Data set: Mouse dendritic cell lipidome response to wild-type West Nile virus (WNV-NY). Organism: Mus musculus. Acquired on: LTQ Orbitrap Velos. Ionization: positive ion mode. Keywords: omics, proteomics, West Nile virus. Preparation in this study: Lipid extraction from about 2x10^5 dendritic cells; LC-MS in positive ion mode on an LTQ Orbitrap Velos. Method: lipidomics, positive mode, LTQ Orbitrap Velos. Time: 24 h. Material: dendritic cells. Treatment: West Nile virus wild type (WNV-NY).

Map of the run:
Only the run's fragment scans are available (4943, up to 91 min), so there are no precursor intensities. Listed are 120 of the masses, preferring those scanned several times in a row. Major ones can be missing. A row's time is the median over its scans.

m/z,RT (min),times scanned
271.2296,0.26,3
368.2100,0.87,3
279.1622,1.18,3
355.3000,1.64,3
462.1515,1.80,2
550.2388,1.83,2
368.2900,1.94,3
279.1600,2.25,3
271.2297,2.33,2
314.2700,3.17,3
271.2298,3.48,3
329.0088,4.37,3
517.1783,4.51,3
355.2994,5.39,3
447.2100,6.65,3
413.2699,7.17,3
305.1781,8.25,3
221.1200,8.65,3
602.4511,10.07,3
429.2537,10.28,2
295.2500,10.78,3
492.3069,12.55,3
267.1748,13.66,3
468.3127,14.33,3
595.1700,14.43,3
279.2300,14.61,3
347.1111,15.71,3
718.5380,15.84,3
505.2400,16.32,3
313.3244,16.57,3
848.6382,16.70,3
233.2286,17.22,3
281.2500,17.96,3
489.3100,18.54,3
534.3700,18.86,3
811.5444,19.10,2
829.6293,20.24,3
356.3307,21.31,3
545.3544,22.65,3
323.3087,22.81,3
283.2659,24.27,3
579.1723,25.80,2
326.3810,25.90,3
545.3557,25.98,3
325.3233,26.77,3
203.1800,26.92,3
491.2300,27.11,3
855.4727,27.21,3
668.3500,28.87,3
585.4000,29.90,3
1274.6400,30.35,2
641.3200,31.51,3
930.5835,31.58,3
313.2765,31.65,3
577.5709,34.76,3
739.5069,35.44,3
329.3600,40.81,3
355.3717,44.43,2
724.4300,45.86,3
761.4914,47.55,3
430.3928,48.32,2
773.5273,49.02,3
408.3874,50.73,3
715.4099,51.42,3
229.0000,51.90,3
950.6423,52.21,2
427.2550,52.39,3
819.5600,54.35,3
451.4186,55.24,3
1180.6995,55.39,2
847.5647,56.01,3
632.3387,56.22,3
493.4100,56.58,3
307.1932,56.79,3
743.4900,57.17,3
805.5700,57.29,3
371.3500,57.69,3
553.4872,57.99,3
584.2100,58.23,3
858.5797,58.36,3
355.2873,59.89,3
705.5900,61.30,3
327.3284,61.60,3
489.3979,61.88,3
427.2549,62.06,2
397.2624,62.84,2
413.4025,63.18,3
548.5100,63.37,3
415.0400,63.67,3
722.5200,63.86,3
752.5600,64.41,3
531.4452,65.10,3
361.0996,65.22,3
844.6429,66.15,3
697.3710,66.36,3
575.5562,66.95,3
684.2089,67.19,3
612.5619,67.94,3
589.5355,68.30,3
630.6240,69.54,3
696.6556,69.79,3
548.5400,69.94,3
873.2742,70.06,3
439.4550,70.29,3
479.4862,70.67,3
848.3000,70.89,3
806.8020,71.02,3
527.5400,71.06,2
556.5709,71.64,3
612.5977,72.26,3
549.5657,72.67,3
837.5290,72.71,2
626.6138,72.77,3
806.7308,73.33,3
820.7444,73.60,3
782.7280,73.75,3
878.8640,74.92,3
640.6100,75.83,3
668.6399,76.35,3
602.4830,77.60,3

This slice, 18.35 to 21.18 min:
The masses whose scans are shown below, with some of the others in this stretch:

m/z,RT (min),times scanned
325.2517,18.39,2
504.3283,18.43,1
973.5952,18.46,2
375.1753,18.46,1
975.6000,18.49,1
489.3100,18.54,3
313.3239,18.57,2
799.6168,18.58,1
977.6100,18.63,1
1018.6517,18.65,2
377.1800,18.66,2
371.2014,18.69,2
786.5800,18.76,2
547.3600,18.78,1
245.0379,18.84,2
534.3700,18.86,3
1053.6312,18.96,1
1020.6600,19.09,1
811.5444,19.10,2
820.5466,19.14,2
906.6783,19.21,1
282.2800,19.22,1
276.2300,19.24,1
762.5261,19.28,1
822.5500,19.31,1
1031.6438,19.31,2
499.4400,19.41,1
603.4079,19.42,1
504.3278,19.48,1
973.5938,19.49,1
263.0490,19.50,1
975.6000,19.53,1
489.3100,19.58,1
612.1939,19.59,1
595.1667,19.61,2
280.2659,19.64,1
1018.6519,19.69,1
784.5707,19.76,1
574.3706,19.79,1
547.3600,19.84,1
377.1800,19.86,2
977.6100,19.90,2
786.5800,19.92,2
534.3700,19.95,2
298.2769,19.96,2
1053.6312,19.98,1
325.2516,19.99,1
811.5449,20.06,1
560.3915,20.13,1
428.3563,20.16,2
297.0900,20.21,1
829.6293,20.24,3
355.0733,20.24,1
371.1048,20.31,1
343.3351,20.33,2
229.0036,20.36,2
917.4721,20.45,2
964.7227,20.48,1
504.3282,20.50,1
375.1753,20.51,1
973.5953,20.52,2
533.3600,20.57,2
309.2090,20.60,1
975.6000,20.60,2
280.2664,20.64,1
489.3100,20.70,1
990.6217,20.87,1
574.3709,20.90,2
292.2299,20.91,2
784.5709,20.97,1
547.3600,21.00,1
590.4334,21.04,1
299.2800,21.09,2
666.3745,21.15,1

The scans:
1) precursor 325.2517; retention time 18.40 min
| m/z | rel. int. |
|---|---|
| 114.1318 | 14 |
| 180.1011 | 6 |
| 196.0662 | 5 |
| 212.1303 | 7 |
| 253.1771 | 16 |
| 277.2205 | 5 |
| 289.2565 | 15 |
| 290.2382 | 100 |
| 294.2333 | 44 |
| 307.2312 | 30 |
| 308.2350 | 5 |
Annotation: Ion formula probably C18H33N2O3+. Confidence 0.86.
Annotated peaks: m/z 294.2333 C17H30N2O2+• | m/z 290.2382 C18H30N2O+• | m/z 212.1303 C11H18NO3+ (loss of C7H15N)

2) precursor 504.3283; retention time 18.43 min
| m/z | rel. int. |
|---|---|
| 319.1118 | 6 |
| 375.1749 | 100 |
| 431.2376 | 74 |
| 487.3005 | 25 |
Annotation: Ion formula probably C29H47NO4P+. Confidence 0.59.
Annotated peaks: m/z 487.3005 C29H44O4P+ (loss of NH3) | m/z 431.2376 C25H36O4P+ (loss of C4H11N) | m/z 375.1749 C21H28O4P+ (loss of C8H19N) | m/z 319.1118 C17H20O4P+ (loss of C12H27N)
Ranked candidates for C29H43O4P [M+NH4]+: CC(C)(C)c1cc2c(c(C(C)(C)C)c1)OP(=O)(O)Oc1c(cc(C(C)(C)C)cc1C(C)(C)C)C2 (0.47) | other (0.53)

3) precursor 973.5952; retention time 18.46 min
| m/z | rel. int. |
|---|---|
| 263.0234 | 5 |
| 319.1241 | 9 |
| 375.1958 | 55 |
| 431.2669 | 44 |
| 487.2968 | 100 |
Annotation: Ion formula probably C58H87O8P2+. Another ion of the same compound would help confirm this.

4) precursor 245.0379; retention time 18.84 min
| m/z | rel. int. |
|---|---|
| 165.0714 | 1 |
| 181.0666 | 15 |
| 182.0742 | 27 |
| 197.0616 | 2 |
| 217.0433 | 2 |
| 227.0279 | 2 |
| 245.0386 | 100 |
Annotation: Ion formula probably C14H10ClO2+. Confidence 0.66.
Annotated peaks: m/z 245.0386 C14H10ClO2+ precursor | m/z 227.0279 C14H8ClO+ (loss of H2O) | m/z 217.0433 C13H10ClO+ (loss of CO) | m/z 197.0616 C13H9O2+ (loss of CHCl) | m/z 182.0742 C13H10O+• | m/z 181.0666 C13H9O+ (loss of CHClO) | m/z 165.0714 C13H9+ (loss of CHClO2)

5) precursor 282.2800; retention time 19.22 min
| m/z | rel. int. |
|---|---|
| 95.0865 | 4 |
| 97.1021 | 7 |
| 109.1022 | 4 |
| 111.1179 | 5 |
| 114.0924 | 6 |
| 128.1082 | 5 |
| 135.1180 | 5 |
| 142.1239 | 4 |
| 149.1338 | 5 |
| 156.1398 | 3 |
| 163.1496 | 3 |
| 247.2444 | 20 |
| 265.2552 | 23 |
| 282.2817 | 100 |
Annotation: Tentatively the lipid FA 18:1 amide (C18H35NO, [M+H]+). Confidence 0.53.
Annotated peaks: m/z 282.2817 C18H36NO+ precursor | m/z 265.2552 C18H33O+ (loss of NH3) | m/z 247.2444 C18H31+ (loss of H2O + NH3) | m/z 156.1398 C9H18NO+ (loss of C9H18) | m/z 149.1338 C11H17+ | m/z 142.1239 C8H16NO+ (loss of C10H20) | m/z 135.1180 C10H15+ | m/z 128.1082 C7H14NO+ (loss of C11H22) | m/z 114.0924 C6H12NO+ (loss of C12H24) | m/z 111.1179 C8H15+ (loss of C10H21NO) | m/z 109.1022 C8H13+ (loss of C10H23NO) | m/z 97.1021 C7H13+ (loss of C11H23NO) | m/z 95.0865 C7H11+ (loss of C11H25NO)

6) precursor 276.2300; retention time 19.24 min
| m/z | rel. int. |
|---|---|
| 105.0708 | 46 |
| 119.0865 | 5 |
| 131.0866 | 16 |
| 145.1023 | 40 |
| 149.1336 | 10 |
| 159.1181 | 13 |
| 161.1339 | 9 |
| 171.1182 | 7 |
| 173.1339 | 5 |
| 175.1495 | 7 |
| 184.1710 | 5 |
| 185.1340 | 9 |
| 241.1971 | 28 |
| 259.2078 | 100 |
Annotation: Not annotated.

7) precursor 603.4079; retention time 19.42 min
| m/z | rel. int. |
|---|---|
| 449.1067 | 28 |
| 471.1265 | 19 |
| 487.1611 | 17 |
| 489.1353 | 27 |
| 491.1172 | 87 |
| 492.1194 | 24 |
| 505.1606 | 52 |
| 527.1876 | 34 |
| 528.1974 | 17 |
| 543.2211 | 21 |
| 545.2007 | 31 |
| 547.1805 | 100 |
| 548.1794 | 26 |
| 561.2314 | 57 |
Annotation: No confident match or formula.

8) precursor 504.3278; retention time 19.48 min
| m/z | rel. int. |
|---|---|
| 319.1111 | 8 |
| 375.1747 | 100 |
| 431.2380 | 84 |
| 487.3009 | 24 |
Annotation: Ion formula probably C29H47NO4P+. Confidence 0.59.
Annotated peaks: m/z 487.3009 C29H44O4P+ (loss of NH3) | m/z 431.2380 C25H36O4P+ (loss of C4H11N) | m/z 375.1747 C21H28O4P+ (loss of C8H19N) | m/z 319.1111 C17H20O4P+ (loss of C12H27N)
Ranked candidates for C29H43O4P [M+NH4]+: CC(C)(C)c1cc2c(c(C(C)(C)C)c1)OP(=O)(O)Oc1c(cc(C(C)(C)C)cc1C(C)(C)C)C2 (0.47) | other (0.53)

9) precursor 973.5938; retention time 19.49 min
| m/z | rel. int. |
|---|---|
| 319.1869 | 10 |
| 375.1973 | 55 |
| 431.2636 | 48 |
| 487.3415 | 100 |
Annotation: Ion formula probably C58H87O8P2+. Another ion of the same compound would help confirm this.

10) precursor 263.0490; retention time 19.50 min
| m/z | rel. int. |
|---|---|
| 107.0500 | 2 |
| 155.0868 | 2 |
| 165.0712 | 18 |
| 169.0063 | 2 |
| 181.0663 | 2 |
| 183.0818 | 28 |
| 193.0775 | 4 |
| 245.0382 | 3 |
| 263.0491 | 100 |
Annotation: Ion C13H12O4P+, likely [M+H]+ of C13H11O4P; structure open. Confidence 0.80.
Annotated peaks: m/z 263.0491 C13H12O4P+ precursor | m/z 245.0382 C13H10O3P+ (loss of H2O) | m/z 183.0818 C13H11O+ (loss of HPO3) | m/z 181.0663 C13H9O+ (loss of H3O3P) | m/z 169.0063 C7H6O3P+ (loss of C6H6O) | m/z 165.0712 C13H9+ (loss of H3PO4) | m/z 155.0868 C12H11+ (loss of CHO4P) | m/z 107.0500 C7H7O+ (loss of C6H5O3P)
Ranked candidates for C13H11O4P [M+H]+: 9H-fluoren-1-yl dihydrogen phosphate, O=P(O)(O)Oc1cccc2c1Cc1ccccc1-2 (0.08) | 11-hydroxy-5H-benzo[d][1,3,2]benzodioxaphosphocine 11-oxide, O=P1(O)Oc2ccccc2Cc2ccccc2O1 (0.08) | O=P1(O)Oc2ccccc2C(c2ccccc2)O1 (in silico) (0.04) | other (0.80)

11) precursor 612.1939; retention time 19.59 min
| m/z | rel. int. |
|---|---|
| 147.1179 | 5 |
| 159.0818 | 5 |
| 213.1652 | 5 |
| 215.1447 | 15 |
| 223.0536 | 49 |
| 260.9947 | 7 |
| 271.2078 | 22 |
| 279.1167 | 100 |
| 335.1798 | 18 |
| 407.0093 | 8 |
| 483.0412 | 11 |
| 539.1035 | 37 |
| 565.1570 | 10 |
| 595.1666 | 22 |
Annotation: Mass differences fit NH3 to 595.1666. Small ions: 147.1179 C11H15+.

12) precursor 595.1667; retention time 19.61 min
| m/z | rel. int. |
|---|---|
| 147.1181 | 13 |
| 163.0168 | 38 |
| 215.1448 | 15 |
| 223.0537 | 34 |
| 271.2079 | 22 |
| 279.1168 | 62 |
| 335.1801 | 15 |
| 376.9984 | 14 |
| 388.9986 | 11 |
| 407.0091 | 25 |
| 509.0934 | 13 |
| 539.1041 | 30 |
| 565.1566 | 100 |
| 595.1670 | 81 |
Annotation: Mass differences fit CH2O to 565.1566, C4H8 to 539.1041. Small ions: 147.1181 C11H15+. Candidate ion formulas, none certain: C25H32NaO15+ 0.09.

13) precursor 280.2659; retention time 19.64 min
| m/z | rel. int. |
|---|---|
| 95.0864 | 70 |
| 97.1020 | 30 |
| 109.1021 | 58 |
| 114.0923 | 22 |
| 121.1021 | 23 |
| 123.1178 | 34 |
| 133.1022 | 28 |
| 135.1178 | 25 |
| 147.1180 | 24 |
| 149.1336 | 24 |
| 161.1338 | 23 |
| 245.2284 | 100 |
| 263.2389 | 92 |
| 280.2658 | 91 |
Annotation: Likely the lipid FA 18:2 amide (C18H33NO, [M+H]+). Confidence 0.77.
Annotated peaks: m/z 280.2658 C18H34NO+ precursor | m/z 263.2389 C18H31O+ (loss of NH3) | m/z 245.2284 C18H29+ (loss of H2O + NH3) | m/z 149.1336 C11H17+ (loss of C7H17NO) | m/z 147.1180 C11H15+ | m/z 135.1178 C10H15+ (loss of C8H19NO) | m/z 133.1022 C10H13+ | m/z 123.1178 C9H15+ (loss of C9H19NO) | m/z 121.1021 C9H13+ (loss of C9H21NO) | m/z 114.0923 C6H12NO+ (loss of C12H22) | m/z 109.1021 C8H13+ (loss of C10H21NO) | m/z 97.1020 C7H13+ (loss of C11H21NO) | m/z 95.0864 C7H11+ (loss of C11H23NO)

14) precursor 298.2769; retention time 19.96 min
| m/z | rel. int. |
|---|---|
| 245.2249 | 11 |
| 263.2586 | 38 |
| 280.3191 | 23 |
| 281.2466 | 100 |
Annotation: Ion formula probably C18H36NO2+.

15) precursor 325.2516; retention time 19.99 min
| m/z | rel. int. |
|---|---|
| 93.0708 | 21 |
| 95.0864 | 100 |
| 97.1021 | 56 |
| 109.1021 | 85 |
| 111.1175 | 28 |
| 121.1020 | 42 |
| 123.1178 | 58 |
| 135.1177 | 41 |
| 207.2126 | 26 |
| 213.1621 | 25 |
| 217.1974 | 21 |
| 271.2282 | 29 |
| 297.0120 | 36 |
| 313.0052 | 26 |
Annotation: Ion formula probably C18H33N2O3+. Confidence 0.54.
Annotated peaks: m/z 271.2282 C16H31O3+ (loss of C2H2N2) | m/z 217.1974 C16H25+ (loss of C2H8N2O3) | m/z 213.1621 C11H21N2O2+ (loss of C7H12O) | m/z 207.2126 C15H27+ (loss of C3H6N2O3) | m/z 135.1177 C10H15+ (loss of C8H18N2O3) | m/z 123.1178 C9H15+ | m/z 121.1020 C9H13+ | m/z 111.1175 C8H15+ | m/z 109.1021 C8H13+ | m/z 97.1021 C7H13+ | m/z 95.0864 C7H11+ | m/z 93.0708 C7H9+

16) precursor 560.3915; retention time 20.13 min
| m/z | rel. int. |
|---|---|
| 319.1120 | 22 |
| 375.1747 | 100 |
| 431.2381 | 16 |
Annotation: Candidate ion formulas, none certain: C33H55NO4P+ 0.27.

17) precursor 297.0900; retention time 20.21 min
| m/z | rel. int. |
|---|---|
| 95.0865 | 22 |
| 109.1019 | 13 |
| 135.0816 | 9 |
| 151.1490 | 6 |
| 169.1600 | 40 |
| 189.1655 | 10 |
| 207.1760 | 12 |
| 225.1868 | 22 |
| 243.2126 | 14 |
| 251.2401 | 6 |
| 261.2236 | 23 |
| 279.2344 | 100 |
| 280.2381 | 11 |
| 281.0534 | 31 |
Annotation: Small ions: 135.0816 C9H11O+, 109.1019 C8H13+, 95.0865 C7H11+.

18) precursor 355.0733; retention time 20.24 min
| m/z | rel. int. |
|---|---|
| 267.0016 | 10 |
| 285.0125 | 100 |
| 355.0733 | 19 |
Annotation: Reads as siloxane background ion. Confidence 0.95.

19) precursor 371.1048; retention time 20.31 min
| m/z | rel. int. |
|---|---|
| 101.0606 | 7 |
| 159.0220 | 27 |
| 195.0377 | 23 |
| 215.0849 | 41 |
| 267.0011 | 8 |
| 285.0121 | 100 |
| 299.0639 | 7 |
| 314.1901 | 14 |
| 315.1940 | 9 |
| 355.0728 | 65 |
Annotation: Reads as siloxane background ion. A better scan would help confirm this. Confidence 0.93.

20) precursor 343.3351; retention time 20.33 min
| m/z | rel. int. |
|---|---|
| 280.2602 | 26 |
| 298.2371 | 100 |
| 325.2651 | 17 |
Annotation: Ion formula probably C20H43N2O2+. Much of the strong signal is not assigned to this ion.

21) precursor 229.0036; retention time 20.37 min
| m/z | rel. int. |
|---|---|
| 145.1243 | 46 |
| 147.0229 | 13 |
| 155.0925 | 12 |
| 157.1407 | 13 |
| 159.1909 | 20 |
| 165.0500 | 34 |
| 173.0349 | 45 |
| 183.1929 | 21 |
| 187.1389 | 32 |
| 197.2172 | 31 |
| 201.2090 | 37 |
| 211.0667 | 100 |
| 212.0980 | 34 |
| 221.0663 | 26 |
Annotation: Not annotated.

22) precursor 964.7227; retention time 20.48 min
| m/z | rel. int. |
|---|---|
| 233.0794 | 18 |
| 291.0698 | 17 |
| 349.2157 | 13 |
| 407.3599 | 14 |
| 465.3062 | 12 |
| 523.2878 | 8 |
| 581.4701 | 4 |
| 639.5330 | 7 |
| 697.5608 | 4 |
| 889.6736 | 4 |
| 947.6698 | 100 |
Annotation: The ion is C48H102NO17+. A better scan would help confirm this.

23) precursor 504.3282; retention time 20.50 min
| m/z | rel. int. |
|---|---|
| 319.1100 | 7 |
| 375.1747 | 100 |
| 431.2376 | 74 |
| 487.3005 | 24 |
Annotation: Ion formula probably C29H47NO4P+. Confidence 0.59.
Annotated peaks: m/z 487.3005 C29H44O4P+ (loss of NH3) | m/z 431.2376 C25H36O4P+ (loss of C4H11N) | m/z 375.1747 C21H28O4P+ (loss of C8H19N)
Ranked candidates for C29H43O4P [M+NH4]+: CC(C)(C)c1cc2c(c(C(C)(C)C)c1)OP(=O)(O)Oc1c(cc(C(C)(C)C)cc1C(C)(C)C)C2 (0.47) | other (0.53)

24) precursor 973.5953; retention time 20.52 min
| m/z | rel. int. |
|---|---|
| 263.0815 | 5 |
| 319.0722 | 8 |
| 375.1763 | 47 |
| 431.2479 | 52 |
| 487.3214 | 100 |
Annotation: Ion formula probably C58H87O8P2+. Another ion of the same compound would help confirm this.

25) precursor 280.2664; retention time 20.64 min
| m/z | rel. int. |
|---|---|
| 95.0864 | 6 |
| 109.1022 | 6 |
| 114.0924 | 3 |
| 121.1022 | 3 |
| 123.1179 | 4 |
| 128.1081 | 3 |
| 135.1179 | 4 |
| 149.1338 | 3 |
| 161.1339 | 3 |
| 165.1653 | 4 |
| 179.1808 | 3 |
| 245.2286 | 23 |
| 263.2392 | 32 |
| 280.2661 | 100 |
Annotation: Tentatively the lipid FA 18:2 amide (C18H33NO, [M+H]+). Confidence 0.66.
Annotated peaks: m/z 280.2661 C18H34NO+ precursor | m/z 263.2392 C18H31O+ (loss of NH3) | m/z 245.2286 C18H29+ (loss of H2O + NH3) | m/z 179.1808 C13H23+ (loss of C5H11NO) | m/z 165.1653 C12H21+ (loss of C6H13NO) | m/z 149.1338 C11H17+ (loss of C7H17NO) | m/z 135.1179 C10H15+ (loss of C8H19NO) | m/z 128.1081 C7H14NO+ (loss of C11H20) | m/z 123.1179 C9H15+ (loss of C9H19NO) | m/z 121.1022 C9H13+ (loss of C9H21NO) | m/z 114.0924 C6H12NO+ (loss of C12H22) | m/z 109.1022 C8H13+ (loss of C10H21NO) | m/z 95.0864 C7H11+ (loss of C11H23NO)

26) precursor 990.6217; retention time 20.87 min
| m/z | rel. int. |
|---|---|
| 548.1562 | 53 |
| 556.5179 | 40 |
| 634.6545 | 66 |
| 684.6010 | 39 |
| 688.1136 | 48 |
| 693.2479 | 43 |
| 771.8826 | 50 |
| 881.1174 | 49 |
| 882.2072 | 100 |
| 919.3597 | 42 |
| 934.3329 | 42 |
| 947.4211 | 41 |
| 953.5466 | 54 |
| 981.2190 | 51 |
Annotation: Ion formula probably C58H90NO8P2+. Another ion of the same compound would help confirm this.

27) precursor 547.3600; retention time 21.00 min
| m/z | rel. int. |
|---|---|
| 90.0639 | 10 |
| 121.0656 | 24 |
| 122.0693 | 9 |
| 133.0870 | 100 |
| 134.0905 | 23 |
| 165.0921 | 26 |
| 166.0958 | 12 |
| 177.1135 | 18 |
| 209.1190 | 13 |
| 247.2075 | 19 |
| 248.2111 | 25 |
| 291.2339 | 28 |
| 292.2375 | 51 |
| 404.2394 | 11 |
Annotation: Small ions: 133.0870 C6H13O3+, 121.0656 C8H9O+. Often a marker: 133.0870 (polyethylene glycol unit); isomers are possible.

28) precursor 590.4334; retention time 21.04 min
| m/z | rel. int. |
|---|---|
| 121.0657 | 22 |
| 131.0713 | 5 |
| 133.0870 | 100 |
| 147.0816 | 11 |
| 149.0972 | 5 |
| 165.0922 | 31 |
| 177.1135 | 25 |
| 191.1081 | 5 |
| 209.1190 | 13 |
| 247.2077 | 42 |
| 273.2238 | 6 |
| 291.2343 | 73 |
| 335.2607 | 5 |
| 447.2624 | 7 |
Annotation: Tentatively CCCCCCCCCc1ccc(OCCOCCOCCOCCOCCOCCOCCOCCO)cc1 or a related isomer (C31H56O9, [M+NH4]+). Confidence 0.52.
Annotated peaks: m/z 447.2624 C22H39O9+ (loss of C9H21N) | m/z 291.2343 C19H31O2+ | m/z 273.2238 C19H29O+ | m/z 247.2077 C17H27O+ | m/z 209.1190 C12H17O3+ | m/z 191.1081 C12H15O2+ | m/z 165.0922 C10H13O2+ | m/z 149.0972 C10H13O+ | m/z 147.0816 C10H11O+ | m/z 131.0713 C6H11O3+ | m/z 121.0657 C8H9O+
Ranked candidates for C31H56O9 [M+NH4]+: CCCCCCCCCc1ccc(OCCOCCOCCOCCOCCOCCOCCOCCO)cc1 (0.32) | CCCCCCC(C)(C)c1ccc(OCCOCCOCCOCCOCCOCCOCCOCCO)cc1 (0.06) | CCC(C)CCC(CC)c1ccc(OCCOCCOCCOCCOCCOCCOCCOCCO)cc1 (0.04) | CCCCC(CCCC)c1ccc(OCCOCCOCCOCCOCCOCCOCCOCCO)cc1 (0.04) | CCCCCC(C)(CC)c1ccc(OCCOCCOCCOCCOCCOCCOCCOCCO)cc1 (0.03) | other (0.51)

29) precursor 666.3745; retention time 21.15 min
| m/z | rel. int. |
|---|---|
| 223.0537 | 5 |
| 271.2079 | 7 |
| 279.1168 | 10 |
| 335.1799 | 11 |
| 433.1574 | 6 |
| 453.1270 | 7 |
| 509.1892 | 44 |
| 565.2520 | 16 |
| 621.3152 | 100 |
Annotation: Mass differences fit C2H7N to 621.3152. Candidate ion formulas, none certain: C35H58NO7P2+ 0.47.

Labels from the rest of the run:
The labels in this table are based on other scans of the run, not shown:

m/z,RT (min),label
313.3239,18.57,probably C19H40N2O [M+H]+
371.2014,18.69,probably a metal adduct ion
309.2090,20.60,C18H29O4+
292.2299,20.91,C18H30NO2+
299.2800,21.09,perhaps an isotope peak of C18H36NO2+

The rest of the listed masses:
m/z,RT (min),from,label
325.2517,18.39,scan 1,tentatively C18H33N2O3+
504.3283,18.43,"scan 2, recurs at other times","tentatively C29H47NO4P+ (perhaps background, or a peak's tail)"
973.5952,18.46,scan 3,tentatively C58H87O8P2+
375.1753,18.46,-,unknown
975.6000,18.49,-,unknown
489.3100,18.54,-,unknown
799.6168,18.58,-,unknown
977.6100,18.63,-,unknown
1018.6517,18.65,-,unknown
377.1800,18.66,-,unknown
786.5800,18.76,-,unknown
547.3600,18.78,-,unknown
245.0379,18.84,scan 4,tentatively C14H10ClO2+
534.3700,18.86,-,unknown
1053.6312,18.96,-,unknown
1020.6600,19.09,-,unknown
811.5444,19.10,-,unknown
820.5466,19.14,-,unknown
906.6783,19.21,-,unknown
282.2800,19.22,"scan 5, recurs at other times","tentatively FA 18:1 amide, C18H35NO [M+H]+, usually a lab contaminant (perhaps background, or a peak's tail)"
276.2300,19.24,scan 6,unknown
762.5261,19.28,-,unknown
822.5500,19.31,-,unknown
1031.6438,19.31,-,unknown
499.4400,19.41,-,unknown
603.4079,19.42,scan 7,unknown
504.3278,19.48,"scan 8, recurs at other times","tentatively C29H47NO4P+ (perhaps background, or a peak's tail)"
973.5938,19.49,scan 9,tentatively C58H87O8P2+
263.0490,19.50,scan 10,probably C13H11O4P [M+H]+
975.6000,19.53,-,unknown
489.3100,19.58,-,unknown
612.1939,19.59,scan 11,unknown
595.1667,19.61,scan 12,unknown
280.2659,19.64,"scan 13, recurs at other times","likely FA 18:2 amide, C18H33NO [M+H]+ (perhaps background, or a peak's tail)"
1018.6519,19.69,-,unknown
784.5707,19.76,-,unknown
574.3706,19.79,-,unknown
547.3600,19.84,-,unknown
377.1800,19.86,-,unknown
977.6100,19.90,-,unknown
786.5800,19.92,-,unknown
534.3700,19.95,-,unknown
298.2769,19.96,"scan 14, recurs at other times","tentatively C18H36NO2+ (perhaps background, or a peak's tail)"
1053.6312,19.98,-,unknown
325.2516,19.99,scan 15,tentatively C18H33N2O3+
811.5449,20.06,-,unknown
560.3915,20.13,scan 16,unknown
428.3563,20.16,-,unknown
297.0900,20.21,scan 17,unknown
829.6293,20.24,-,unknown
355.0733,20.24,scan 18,probably a siloxane background ion
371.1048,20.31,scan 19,probably a siloxane background ion
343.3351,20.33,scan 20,tentatively C20H43N2O2+ (the spectrum may be mixed)
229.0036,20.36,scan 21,unknown
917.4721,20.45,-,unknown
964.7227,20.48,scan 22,probably C48H102NO17+
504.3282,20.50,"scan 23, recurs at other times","tentatively C29H47NO4P+ (perhaps background, or a peak's tail)"
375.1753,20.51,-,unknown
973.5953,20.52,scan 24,tentatively C58H87O8P2+
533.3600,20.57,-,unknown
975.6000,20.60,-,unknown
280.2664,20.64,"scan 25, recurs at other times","tentatively FA 18:2 amide, C18H33NO [M+H]+ (perhaps background, or a peak's tail)"
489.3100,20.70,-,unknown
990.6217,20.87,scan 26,tentatively C58H90NO8P2+
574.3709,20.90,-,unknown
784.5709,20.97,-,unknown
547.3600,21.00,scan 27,unknown
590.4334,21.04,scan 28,"tentatively CCCCCCCCCc1ccc(OCCOCCOCCOCCOCCOCCOCCOCCO)cc1 or an isomer, C31H56O9 [M+NH4]+, usually a lab contaminant"
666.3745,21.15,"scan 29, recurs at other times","unknown (perhaps background, or a peak's tail)"